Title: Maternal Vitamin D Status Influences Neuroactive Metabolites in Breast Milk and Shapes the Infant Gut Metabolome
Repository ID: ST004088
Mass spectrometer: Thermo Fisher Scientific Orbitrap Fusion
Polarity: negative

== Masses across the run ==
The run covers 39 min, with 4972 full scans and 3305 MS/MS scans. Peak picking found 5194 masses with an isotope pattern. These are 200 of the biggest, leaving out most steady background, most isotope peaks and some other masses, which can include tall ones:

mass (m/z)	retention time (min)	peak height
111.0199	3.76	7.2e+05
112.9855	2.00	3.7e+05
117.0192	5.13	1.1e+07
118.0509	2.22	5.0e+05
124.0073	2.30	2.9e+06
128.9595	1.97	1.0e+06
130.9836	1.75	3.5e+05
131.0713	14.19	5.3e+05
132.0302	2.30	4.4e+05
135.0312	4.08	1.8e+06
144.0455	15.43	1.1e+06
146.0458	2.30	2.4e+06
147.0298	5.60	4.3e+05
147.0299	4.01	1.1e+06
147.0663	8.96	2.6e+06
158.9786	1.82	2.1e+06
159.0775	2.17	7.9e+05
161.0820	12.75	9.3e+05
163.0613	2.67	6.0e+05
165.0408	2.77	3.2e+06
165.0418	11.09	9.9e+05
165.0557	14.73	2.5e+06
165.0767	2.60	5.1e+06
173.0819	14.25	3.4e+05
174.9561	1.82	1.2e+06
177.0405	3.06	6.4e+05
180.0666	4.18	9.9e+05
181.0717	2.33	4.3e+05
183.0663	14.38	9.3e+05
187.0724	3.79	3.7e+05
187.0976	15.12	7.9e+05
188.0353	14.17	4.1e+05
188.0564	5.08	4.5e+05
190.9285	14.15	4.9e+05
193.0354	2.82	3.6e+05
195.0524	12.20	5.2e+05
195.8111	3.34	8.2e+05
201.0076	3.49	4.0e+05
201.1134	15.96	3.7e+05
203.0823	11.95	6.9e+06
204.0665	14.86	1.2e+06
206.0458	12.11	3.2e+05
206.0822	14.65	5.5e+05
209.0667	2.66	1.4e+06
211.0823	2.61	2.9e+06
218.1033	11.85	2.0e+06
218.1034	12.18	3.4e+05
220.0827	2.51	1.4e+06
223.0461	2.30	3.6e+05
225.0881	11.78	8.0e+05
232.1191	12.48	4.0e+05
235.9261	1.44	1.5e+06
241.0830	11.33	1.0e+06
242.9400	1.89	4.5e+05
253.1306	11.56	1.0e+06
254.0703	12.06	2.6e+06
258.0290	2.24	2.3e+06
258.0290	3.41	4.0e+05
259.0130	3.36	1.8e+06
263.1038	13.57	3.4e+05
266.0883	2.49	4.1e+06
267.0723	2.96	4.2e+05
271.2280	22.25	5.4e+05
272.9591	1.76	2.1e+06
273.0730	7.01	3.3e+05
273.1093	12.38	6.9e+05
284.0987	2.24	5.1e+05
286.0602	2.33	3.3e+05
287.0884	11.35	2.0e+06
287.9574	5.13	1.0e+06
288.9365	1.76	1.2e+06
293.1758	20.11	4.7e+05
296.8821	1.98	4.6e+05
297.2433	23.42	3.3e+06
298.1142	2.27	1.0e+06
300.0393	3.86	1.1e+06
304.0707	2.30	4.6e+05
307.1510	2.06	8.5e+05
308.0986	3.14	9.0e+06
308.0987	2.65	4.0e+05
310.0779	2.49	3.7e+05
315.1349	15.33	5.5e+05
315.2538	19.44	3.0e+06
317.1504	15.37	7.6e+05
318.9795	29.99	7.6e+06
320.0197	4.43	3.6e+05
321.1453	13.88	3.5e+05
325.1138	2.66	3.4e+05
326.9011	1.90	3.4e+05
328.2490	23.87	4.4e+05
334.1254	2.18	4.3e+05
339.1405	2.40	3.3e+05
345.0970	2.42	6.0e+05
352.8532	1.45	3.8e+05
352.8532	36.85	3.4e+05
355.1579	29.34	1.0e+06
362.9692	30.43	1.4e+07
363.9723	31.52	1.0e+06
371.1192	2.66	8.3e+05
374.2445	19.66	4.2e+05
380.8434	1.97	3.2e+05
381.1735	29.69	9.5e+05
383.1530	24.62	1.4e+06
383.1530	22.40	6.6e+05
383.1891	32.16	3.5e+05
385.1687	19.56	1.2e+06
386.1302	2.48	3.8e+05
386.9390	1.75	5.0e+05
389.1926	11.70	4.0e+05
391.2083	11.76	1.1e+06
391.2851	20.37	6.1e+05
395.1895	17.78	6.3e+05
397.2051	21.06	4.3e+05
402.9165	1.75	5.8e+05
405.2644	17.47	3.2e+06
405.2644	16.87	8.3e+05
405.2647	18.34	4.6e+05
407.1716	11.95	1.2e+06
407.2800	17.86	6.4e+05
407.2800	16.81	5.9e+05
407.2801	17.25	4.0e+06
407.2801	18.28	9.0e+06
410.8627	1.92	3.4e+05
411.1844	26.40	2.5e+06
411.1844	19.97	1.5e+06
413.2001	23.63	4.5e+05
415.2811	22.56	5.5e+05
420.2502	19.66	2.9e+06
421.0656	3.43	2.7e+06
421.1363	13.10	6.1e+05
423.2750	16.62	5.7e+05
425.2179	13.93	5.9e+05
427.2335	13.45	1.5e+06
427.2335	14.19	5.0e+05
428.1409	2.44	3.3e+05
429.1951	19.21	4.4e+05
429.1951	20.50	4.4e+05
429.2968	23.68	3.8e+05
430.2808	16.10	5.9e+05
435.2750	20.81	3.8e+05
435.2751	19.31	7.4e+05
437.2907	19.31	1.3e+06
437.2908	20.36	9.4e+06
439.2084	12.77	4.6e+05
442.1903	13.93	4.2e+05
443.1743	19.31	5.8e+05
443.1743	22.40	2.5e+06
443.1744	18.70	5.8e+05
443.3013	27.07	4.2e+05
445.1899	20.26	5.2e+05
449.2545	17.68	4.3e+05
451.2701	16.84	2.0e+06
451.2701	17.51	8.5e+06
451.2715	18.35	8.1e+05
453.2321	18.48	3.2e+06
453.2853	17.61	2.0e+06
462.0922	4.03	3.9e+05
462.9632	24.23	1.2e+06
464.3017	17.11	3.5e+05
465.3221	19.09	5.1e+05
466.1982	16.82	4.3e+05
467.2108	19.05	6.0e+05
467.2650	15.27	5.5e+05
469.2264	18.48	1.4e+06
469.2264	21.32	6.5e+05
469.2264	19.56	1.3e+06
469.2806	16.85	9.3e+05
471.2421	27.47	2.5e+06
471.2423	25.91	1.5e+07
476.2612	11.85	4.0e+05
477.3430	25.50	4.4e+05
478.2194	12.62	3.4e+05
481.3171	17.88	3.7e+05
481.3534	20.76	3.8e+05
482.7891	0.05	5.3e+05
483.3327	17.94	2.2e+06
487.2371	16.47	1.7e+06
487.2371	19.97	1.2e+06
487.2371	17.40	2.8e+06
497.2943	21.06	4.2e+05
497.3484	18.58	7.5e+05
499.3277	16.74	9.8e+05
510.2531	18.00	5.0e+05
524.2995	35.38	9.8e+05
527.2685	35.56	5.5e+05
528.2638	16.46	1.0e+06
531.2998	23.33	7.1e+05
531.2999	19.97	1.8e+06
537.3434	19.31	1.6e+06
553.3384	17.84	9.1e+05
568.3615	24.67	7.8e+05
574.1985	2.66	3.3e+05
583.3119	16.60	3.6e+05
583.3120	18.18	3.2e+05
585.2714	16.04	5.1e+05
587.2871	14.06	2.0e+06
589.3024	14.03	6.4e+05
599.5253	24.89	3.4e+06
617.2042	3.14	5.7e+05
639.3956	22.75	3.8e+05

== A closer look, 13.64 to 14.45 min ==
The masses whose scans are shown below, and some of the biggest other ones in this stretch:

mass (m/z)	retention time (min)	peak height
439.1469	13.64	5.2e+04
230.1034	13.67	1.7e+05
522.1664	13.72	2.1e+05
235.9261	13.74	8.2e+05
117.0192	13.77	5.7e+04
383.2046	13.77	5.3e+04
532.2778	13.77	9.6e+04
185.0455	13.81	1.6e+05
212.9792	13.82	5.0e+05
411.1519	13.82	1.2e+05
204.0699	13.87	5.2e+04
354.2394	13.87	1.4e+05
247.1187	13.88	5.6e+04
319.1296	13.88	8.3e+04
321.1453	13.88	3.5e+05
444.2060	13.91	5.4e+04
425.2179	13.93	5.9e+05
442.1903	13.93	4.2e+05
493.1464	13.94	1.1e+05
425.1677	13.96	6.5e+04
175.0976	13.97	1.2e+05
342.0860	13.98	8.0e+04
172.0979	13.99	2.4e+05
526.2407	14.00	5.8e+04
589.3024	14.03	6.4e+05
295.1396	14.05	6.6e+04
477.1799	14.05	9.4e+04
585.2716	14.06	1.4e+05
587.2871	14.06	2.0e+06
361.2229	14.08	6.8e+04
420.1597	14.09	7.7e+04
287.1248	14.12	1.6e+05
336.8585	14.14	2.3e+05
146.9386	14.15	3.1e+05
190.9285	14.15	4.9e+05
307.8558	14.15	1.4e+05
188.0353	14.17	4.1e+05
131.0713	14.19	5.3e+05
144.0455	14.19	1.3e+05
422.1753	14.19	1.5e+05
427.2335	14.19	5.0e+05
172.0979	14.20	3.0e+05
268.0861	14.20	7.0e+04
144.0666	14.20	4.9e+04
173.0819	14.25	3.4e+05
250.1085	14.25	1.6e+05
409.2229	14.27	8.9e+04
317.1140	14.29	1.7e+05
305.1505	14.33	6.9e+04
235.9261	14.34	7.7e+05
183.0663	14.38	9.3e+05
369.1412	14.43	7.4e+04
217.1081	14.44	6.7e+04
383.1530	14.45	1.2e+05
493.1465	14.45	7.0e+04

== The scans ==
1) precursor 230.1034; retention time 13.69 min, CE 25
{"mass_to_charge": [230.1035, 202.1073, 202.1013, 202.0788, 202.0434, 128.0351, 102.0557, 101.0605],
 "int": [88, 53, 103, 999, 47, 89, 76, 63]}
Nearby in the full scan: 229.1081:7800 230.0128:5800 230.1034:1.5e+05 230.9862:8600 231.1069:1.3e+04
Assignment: Best ion formula, uncertain: C10H16NO5-. Much of the strong signal is not assigned to this ion.

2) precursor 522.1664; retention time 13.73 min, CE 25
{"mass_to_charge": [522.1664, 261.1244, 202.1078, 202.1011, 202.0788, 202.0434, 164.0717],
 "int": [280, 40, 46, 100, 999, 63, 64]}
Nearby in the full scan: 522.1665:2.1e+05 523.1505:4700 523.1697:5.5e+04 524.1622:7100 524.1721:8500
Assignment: No formula scored well. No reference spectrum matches.

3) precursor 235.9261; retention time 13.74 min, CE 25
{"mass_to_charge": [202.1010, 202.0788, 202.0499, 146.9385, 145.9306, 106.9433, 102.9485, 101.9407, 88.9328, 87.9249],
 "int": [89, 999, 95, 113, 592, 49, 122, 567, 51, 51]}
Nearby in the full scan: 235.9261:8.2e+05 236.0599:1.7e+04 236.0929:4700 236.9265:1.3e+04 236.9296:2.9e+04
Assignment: Likely inorganic or metal-containing ion. Confidence 0.80.

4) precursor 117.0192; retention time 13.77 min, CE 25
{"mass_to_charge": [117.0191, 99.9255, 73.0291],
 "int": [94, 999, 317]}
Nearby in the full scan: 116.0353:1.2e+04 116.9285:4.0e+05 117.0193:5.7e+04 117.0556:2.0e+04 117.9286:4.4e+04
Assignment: C4H5O4-; most likely C4H6O4 as [M-H]-. No structure assigned. The spectrum may be mixed.

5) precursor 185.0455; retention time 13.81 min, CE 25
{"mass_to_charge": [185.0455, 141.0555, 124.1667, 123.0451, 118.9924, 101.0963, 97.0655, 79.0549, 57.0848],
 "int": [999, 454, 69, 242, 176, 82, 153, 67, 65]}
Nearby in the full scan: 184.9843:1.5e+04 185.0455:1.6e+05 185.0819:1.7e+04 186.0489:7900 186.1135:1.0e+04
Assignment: C8H9O5-; most likely C8H10O5 as [M-H]-. No structure assigned. Confidence 0.94.
Peak assignments: m/z 79.0549 C6H7- loss of C2H2O5; m/z 97.0655 C6H9O- loss of C2O4; m/z 123.0451 C7H7O2- loss of CH2O3; m/z 141.0555 C7H9O3- loss of CO2; m/z 185.0455 C8H9O5- precursor
Structure candidates for C8H10O5 [M-H]-, most likely first: Endothall, O=C(O)C1C2CCC(O2)C1C(=O)O (0.14); 3-(2-hydroxy-4-methyl-5-oxo-2H-furan-3-yl)propanoic acid, CC1=C(CCC(=O)O)C(O)OC1=O (0.10); O=C(O)C1=CC(O)CC(C(=O)O)C1 (in silico) (0.04); something else (0.72)

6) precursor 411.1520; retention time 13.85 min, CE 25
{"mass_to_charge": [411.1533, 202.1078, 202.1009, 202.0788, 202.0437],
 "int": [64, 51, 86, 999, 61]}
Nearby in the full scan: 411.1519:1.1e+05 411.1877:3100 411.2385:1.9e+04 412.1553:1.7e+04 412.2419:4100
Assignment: Formula candidates: C17H23N4O8- 0.86. The first would be C17H24N4O8 as [M-H]-. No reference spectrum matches.

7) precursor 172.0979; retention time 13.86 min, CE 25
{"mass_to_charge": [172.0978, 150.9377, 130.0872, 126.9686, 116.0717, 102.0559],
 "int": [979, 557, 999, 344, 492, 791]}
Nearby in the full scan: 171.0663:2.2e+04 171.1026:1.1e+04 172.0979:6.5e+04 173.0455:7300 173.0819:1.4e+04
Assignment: C8H14NO3-; most likely C8H15NO3 as [M-H]-. No structure assigned. Confidence 0.92. Class: Carboxylic acids and derivatives.
Peak assignments: m/z 102.0559 C4H8NO2- loss of C4H6O; m/z 116.0717 C5H10NO2- loss of C3H4O; m/z 130.0872 C6H12NO2- loss of C2H2O; m/z 172.0978 C8H14NO3- precursor
Structure candidates for C8H15NO3 [M-H]-, most likely first: 6-Acetamidohexanoic acid, CC(=O)NCCCCCC(=O)O (0.30); N-Acetyl-allo-isoleucine, CCC(C)C(NC(C)=O)C(=O)O (0.06); N-acetyl-l-leucine, CC(=O)NC(CC(C)C)C(=O)O (0.05); something else (0.59)

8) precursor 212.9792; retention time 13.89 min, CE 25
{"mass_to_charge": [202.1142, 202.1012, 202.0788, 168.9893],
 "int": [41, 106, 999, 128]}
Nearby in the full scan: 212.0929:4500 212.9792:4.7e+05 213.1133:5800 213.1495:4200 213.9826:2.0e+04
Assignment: The ion is C4F7O2-. Much of the strong signal is not assigned to this ion.

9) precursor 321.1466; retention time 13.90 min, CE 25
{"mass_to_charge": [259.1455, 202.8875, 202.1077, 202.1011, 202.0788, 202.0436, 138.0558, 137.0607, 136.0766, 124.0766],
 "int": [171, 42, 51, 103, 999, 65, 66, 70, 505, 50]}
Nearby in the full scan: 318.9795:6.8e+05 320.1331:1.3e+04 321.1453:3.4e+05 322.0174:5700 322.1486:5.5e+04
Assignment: No formula scored well. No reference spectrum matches.

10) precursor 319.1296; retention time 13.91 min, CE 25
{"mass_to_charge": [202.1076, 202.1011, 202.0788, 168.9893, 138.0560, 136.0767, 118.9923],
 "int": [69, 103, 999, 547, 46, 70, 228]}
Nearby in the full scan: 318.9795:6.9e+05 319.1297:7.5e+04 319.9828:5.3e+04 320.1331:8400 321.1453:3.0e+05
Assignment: Best ion formula, uncertain: C16H19N2O5-. This spectrum alone may not be enough to confirm it. Much of the strong signal is not assigned to this ion. The spectrum may be mixed.

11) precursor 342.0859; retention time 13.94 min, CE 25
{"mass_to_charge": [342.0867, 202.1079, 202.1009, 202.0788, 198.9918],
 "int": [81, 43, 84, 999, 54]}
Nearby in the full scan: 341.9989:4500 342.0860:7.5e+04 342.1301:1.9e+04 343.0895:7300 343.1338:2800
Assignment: Formula candidates: C13H17N3O6P- 0.86. The first would be C13H18N3O6P as [M-H]-. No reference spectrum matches.

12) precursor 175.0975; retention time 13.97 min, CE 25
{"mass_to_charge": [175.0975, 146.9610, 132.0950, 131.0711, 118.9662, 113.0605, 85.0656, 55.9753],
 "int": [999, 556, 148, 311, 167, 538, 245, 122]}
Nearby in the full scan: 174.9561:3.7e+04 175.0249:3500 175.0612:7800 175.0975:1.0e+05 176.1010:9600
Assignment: C8H15O4-; most likely C8H16O4 as [M-H]-. No structure assigned. Confidence 0.84.
Peak assignments: m/z 85.0656 C5H9O- loss of C3H6O3; m/z 113.0605 C6H9O2- loss of C2H6O2; m/z 131.0711 C6H11O3- loss of C2H4O; m/z 175.0975 C8H15O4- precursor

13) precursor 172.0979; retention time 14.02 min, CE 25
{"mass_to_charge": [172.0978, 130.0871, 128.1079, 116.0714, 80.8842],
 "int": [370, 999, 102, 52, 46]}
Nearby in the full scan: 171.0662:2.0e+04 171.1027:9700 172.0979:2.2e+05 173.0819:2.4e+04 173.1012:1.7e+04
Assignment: [M-H]- of C8H15NO3; a weak lead is N-acetyl-l-leucine, CC(=O)NC(CC(C)C)C(=O)O or something close to it. Confidence 0.52. Class: Carboxylic acids and derivatives.
Peak assignments: m/z 116.0714 C5H10NO2- loss of C3H4O; m/z 128.1079 C7H14NO- loss of CO2; m/z 130.0871 C6H12NO2- loss of C2H2O; m/z 172.0978 C8H14NO3- precursor

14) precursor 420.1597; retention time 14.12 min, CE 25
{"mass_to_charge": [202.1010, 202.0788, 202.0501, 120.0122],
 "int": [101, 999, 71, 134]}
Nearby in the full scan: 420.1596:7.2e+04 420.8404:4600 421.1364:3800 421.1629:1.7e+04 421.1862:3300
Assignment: C20H26N3O5S- fits the precursor's mass; [M-H]- of C20H27N3O5S. Structure not assigned.
Peak assignments: m/z 120.0122 C3H6NO2S-

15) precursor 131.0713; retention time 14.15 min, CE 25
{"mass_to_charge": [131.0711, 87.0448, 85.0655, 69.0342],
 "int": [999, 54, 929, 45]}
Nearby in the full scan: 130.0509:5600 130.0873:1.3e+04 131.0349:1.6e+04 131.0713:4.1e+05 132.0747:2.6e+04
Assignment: The ion is C6H11O3-. Confidence 1.00.
Peak assignments: m/z 69.0342 C4H5O- loss of C2H6O2; m/z 85.0655 C5H9O- loss of CH2O2; m/z 87.0448 C4H7O2- loss of C2H4O; m/z 131.0711 C6H11O3- precursor

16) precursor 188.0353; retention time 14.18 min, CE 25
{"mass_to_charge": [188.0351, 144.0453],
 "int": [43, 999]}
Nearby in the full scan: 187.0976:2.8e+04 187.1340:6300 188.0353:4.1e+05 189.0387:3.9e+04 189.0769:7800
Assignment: C10H6NO3-; most likely C10H7NO3 as [M-H]-. No structure assigned. Confidence 0.96.
Peak assignments: m/z 144.0453 C9H6NO- loss of CO2; m/z 188.0351 C10H6NO3- precursor
Structure candidates for C10H7NO3 [M-H]-, most likely first: Kynurenic acid, O=C(O)c1cc(=O)c2ccccc2[nH]1 (0.30); something else (0.70)

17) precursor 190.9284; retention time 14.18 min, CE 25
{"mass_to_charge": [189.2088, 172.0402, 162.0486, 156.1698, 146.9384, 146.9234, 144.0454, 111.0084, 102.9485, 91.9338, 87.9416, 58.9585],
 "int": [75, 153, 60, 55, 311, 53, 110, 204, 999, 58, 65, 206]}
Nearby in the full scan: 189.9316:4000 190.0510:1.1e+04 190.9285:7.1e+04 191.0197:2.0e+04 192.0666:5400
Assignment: Likely inorganic or metal-containing ion. Confidence 0.80.

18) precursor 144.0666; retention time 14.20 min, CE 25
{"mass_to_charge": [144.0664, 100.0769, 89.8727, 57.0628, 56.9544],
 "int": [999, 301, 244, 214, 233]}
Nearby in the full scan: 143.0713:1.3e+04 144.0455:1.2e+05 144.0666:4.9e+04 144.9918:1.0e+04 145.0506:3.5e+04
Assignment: The ion is C6H10NO3-. The spectrum may be mixed.

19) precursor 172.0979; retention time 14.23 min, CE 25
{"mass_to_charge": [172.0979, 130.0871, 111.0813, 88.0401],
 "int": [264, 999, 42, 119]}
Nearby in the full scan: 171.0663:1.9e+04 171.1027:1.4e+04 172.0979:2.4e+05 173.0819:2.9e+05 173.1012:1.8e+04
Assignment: C8H14NO3-; most likely C8H15NO3 as [M-H]-. No structure assigned. Confidence 0.99. Class: Carboxylic acids and derivatives.
Peak assignments: m/z 88.0401 C3H6NO2- loss of C5H8O; m/z 111.0813 C7H11O- loss of CH3NO2; m/z 130.0871 C6H12NO2- loss of C2H2O; m/z 172.0979 C8H14NO3- precursor
Structure candidates for C8H15NO3 [M-H]-, most likely first: N-acetyl-l-leucine, CC(=O)NC(CC(C)C)C(=O)O (0.35); something else (0.65)

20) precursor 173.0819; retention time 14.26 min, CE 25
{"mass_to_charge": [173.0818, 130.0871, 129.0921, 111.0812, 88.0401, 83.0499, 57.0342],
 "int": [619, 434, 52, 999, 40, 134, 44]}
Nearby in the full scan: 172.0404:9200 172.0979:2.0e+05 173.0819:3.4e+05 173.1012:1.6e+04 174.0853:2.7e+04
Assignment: Likely Suberic acid, O=C(O)CCCCCCC(=O)O (C8H14O4, [M-H]-). Confidence 0.78. Class: Fatty Acyls.
Peak assignments: m/z 57.0342 C3H5O- loss of C5H8O3; m/z 83.0499 C5H7O- loss of C3H6O3; m/z 111.0812 C7H11O- loss of CH2O3; m/z 129.0921 C7H13O2- loss of CO2; m/z 173.0818 C8H13O4- precursor
Structure candidates for C8H14O4 [M-H]-, most likely first: Suberic acid, O=C(O)CCCCCCC(=O)O (0.78); something else (0.22)

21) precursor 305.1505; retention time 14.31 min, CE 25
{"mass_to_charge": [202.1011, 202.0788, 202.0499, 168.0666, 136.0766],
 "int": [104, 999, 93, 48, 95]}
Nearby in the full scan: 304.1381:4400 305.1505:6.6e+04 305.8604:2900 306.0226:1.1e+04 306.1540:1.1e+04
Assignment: Best ion formula, uncertain: C16H21N2O4-. This spectrum alone may not be enough to confirm it. Much of the strong signal is not assigned to this ion.

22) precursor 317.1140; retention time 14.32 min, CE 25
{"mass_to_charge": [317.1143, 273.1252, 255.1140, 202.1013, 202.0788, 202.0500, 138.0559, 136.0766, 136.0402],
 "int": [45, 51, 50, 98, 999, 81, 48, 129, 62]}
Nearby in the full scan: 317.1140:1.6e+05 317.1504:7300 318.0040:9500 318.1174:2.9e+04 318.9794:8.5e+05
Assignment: Formula candidates: C16H17N2O5- 0.64. The first would be C16H18N2O5 as [M-H]-. If C16H17N2O5-: fragment formulas: 255.1140 C15H15N2O2-, 202.0500 C11H8NO3-, 138.0559 C7H8NO2-, 136.0766 C8H10NO-, 136.0402 C7H6NO2-. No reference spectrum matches.

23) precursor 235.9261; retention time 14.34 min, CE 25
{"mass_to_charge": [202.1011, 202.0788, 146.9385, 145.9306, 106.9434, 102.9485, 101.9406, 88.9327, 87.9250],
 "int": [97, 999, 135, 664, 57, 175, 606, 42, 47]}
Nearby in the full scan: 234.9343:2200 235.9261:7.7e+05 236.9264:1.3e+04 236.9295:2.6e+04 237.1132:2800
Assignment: Likely inorganic or metal-containing ion. Confidence 0.80.

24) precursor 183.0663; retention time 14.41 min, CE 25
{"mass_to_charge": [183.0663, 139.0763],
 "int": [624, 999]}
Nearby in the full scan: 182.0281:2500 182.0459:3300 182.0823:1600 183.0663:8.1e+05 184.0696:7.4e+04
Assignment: C9H11O4-; most likely C9H12O4 as [M-H]-. No structure assigned. This scan alone may not settle the call. Confidence 0.86.
Peak assignments: m/z 139.0763 C8H11O2- loss of CO2; m/z 183.0663 C9H11O4- precursor
Structure candidates for C9H12O4 [M-H]-, most likely first: 4-methylidene-5-oxo-2-propyloxolane-3-carboxylic acid, C=C1C(=O)OC(CCC)C1C(=O)O (0.06); 1-methylcyclohex-4-ene-1,2-dicarboxylic acid, CC1(C(=O)O)CC=CCC1C(=O)O (0.04); something else (0.90)

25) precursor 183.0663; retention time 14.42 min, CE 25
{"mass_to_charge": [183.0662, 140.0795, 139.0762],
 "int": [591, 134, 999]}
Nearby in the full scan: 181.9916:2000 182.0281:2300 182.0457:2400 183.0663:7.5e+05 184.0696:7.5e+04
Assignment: C9H11O4-; most likely C9H12O4 as [M-H]-. No structure assigned. Confidence 0.94.
Peak assignments: m/z 139.0762 C8H11O2- loss of CO2; m/z 183.0662 C9H11O4- precursor

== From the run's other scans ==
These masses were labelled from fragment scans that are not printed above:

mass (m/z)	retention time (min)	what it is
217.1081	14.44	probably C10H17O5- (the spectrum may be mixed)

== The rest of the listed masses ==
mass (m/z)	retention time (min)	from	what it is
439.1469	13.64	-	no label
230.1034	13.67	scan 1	tentatively C10H16NO5- (the spectrum may be mixed)
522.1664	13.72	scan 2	no label
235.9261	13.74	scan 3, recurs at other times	probably an inorganic or metal-containing ion (perhaps background, or a peak's tail)
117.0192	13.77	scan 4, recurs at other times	probably C4H6O4 [M-H]- (the spectrum may be mixed) (perhaps background, or a peak's tail)
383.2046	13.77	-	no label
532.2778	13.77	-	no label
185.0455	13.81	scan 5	probably C8H10O5 [M-H]-
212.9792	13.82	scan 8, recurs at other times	probably C4F7O2- (the spectrum may be mixed) (perhaps background, or a peak's tail)
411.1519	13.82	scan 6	no label
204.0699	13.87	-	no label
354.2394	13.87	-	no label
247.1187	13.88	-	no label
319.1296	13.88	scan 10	tentatively C16H19N2O5- (the spectrum may be mixed)
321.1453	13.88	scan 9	no label
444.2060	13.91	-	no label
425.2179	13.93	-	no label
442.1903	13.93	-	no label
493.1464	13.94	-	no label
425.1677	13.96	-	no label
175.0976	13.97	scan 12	probably C8H16O4 [M-H]-
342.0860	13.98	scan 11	no label
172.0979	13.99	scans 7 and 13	tentatively N-acetyl-l-leucine or an isomer, C8H15NO3 [M-H]-
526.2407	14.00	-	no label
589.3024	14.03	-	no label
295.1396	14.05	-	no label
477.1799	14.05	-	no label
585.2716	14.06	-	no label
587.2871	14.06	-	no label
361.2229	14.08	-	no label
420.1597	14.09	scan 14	probably C20H27N3O5S [M-H]-
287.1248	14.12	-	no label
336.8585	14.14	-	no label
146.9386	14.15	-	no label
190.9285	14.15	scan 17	probably an inorganic or metal-containing ion
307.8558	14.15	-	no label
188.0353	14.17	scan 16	probably C10H7NO3 [M-H]-
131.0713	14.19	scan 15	C6H11O3-
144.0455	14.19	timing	probably an in-source fragment of the molecule that gives 188.0353 (C10H7NO3)
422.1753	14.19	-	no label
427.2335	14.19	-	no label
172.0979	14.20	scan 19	probably C8H15NO3 [M-H]-
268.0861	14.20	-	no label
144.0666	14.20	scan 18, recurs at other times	probably C6H10NO3- (the spectrum may be mixed) (perhaps background, or a peak's tail)
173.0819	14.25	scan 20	likely Suberic acid, C8H14O4 [M-H]-
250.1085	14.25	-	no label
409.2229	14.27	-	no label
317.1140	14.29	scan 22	no label
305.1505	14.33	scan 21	tentatively C16H21N2O4- (the spectrum may be mixed)
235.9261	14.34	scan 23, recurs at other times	probably an inorganic or metal-containing ion (perhaps background, or a peak's tail)
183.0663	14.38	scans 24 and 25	probably C9H12O4 [M-H]-
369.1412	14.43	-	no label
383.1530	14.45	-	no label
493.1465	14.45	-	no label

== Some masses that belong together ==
- At 14.17 min, 2 masses probably come from one molecule, C10H7NO3: 188.0353 [M-H]- and 144.0455 fragment.